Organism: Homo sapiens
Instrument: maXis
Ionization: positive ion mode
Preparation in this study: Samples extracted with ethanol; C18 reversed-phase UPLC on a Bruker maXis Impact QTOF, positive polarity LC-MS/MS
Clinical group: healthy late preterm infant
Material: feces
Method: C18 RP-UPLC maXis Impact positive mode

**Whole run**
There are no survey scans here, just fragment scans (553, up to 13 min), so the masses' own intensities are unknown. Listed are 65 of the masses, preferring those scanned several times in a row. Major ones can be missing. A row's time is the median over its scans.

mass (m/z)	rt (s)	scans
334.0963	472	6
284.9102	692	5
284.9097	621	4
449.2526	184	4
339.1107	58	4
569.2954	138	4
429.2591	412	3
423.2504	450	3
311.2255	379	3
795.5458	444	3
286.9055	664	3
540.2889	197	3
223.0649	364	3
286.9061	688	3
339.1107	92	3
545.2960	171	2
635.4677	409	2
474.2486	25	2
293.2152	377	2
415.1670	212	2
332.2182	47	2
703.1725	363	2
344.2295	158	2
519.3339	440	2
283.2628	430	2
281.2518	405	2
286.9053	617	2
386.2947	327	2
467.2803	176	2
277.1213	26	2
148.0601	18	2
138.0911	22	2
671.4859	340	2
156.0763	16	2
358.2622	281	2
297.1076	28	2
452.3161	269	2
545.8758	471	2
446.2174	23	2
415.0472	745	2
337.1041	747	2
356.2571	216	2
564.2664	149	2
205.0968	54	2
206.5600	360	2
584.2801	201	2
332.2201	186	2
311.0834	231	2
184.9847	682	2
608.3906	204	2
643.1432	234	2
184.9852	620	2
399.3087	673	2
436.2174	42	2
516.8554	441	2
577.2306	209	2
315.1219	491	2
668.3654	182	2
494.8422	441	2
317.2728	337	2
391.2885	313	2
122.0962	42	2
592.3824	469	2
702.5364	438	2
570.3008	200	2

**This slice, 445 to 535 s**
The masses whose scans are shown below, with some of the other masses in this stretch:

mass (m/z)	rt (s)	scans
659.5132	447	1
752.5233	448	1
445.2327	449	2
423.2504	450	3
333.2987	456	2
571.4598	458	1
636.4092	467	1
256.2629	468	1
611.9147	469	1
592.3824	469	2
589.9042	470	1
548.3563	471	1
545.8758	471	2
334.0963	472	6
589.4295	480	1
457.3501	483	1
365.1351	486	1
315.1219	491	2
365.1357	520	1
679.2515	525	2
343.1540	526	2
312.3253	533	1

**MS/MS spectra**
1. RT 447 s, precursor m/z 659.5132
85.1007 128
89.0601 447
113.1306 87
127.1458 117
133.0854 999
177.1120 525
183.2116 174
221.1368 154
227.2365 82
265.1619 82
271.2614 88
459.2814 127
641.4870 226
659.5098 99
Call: By mass alone: 89.0601 C4H9O2+, 85.1007 C6H13+. Often a marker: 89.0601 (polyethylene glycol unit); isomers are possible.

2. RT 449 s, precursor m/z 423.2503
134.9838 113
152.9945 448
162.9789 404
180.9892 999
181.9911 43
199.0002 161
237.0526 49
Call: Tentatively dibutyl 2-dibutoxyphosphorylbutanedioate, CCCCOC(=O)CC(C(=O)OCCCC)P(=O)(OCCCC)OCCCC (C20H39O7P, [M+H]+). (p = 0.64). Likely class: Organic phosphonic acids and derivatives.
Possible structures for C20H39O7P [M+H]+ (probability): dibutyl 2-dibutoxyphosphorylbutanedioate, CCCCOC(=O)CC(C(=O)OCCCC)P(=O)(OCCCC)OCCCC (64%) | other (36%)
Peak assignments: 134.9838 C3H4O4P+ | 152.9945 C3H6O5P+ | 162.9789 C4H4O5P+ | 180.9892 C4H6O6P+ | 199.0002 C4H8O7P+ | 237.0526 C8H14O6P+

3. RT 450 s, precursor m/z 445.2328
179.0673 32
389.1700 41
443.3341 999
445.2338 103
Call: Ion formula probably C20H39NaO7P+. Much of the strong signal is not assigned to this ion.

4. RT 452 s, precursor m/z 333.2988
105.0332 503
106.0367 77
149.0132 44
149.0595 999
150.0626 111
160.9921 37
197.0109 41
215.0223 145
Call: Ion formula probably C19H41O4+. This scan alone may not settle the call.

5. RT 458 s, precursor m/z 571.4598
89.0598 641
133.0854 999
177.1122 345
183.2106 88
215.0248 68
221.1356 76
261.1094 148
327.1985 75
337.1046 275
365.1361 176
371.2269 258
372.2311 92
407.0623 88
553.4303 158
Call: Ion formula probably C29H64NO9+. The selected precursor is its M+1 isotope peak. (p = 0.58)

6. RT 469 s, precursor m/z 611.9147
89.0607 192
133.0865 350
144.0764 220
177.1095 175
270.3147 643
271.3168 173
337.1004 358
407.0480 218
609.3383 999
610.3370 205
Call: By mass alone: 144.0764 C5H10N3O2+, 133.0865 C6H13O3+, 89.0607 C4H9O2+. Often a marker: 133.0865 (polyethylene glycol unit), 89.0607 (polyethylene glycol unit); isomers are possible.

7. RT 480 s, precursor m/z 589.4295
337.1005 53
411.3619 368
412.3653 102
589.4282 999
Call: Ion formula probably C30H62NaO9+. This ion alone may not settle the call. (p = 0.60)

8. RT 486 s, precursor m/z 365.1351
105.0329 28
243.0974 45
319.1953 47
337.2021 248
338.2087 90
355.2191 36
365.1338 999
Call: The ion is C20H22NaO5+. This scan alone may not settle the call.

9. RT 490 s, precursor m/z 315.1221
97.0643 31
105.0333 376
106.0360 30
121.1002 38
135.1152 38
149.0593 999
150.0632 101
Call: Likely Diethylene glycol dibenzoate, O=C(OCCOCCOC(=O)c1ccccc1)c1ccccc1 or a close isomer (C18H18O5, [M+H]+). (p = 0.88).
Possible structures for C18H18O5 [M+H]+ (probability): Diethylene glycol dibenzoate, O=C(OCCOCCOC(=O)c1ccccc1)c1ccccc1 (42%) | other (58%)
Peak assignments: 105.0333 C7H5O+ | 149.0593 C9H9O2+

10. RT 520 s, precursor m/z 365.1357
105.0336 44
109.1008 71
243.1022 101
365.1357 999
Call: Ion formula probably C20H22NaO5+. This scan alone may not settle the call. (p = 0.89).
Peak assignments: 105.0336 C7H5O+ | 109.1008 C8H13+ | 243.1022 C15H15O3+ | 365.1357 C20H22NaO5+ precursor

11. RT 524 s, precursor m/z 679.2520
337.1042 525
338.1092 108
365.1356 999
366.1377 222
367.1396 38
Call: Candidate ion formulas, none certain: C26H44N2NaO17+, score 0.09.

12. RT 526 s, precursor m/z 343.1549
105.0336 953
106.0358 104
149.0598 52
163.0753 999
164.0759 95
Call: Tentatively Di(propylene glycol) dibenzoate, CC(COCC(C)OC(=O)c1ccccc1)OC(=O)c1ccccc1 (C20H22O5, [M+H]+). (p = 0.61). Likely class: Benzene and substituted derivatives.
Possible structures for C20H22O5 [M+H]+ (probability): Di(propylene glycol) dibenzoate, CC(COCC(C)OC(=O)c1ccccc1)OC(=O)c1ccccc1 (61%) | 2-(2-benzoyloxypropoxy)propyl benzoate, CC(COC(=O)c1ccccc1)OCC(C)OC(=O)c1ccccc1 (11%) | 3-(3-benzoyloxypropoxy)propyl benzoate, O=C(OCCCOCCCOC(=O)c1ccccc1)c1ccccc1 (10%) | 2-(1-benzoyloxypropan-2-yloxy)propyl benzoate, CC(COC(=O)c1ccccc1)OC(C)COC(=O)c1ccccc1 (9%) | other (9%)
Peak assignments: 105.0336 C7H5O+ | 149.0598 C9H9O2+ | 163.0753 C10H11O2+

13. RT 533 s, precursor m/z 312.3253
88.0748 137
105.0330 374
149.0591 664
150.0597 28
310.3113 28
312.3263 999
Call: The ion is C20H42NO+. This scan alone may not settle the call.

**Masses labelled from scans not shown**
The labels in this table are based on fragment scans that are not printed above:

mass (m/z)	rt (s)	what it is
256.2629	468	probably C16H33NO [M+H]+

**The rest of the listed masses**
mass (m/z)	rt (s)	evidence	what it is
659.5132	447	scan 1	not assigned
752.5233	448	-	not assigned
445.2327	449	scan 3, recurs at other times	tentatively C20H39NaO7P+ (the spectrum may be mixed) (perhaps background, or a peak's tail)
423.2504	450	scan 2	tentatively dibutyl 2-dibutoxyphosphorylbutanedioate, C20H39O7P [M+H]+, usually a lab contaminant
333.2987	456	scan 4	tentatively C19H41O4+
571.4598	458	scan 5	perhaps an isotope peak of C29H64NO9+
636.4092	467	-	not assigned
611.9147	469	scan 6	not assigned
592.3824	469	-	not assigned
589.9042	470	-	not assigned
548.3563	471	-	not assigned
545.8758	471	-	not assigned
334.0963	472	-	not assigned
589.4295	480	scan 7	tentatively C30H62NaO9+
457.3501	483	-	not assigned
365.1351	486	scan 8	probably C20H22NaO5+
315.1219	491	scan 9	likely Diethylene glycol dibenzoate or an isomer, C18H18O5 [M+H]+, usually a lab contaminant
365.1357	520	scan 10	tentatively C20H22NaO5+
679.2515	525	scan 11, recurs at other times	not assigned (perhaps background, or a peak's tail)
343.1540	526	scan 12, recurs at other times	tentatively Di(propylene glycol) dibenzoate, C20H22O5 [M+H]+, usually a lab contaminant (perhaps background, or a peak's tail)
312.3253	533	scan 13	probably C20H42NO+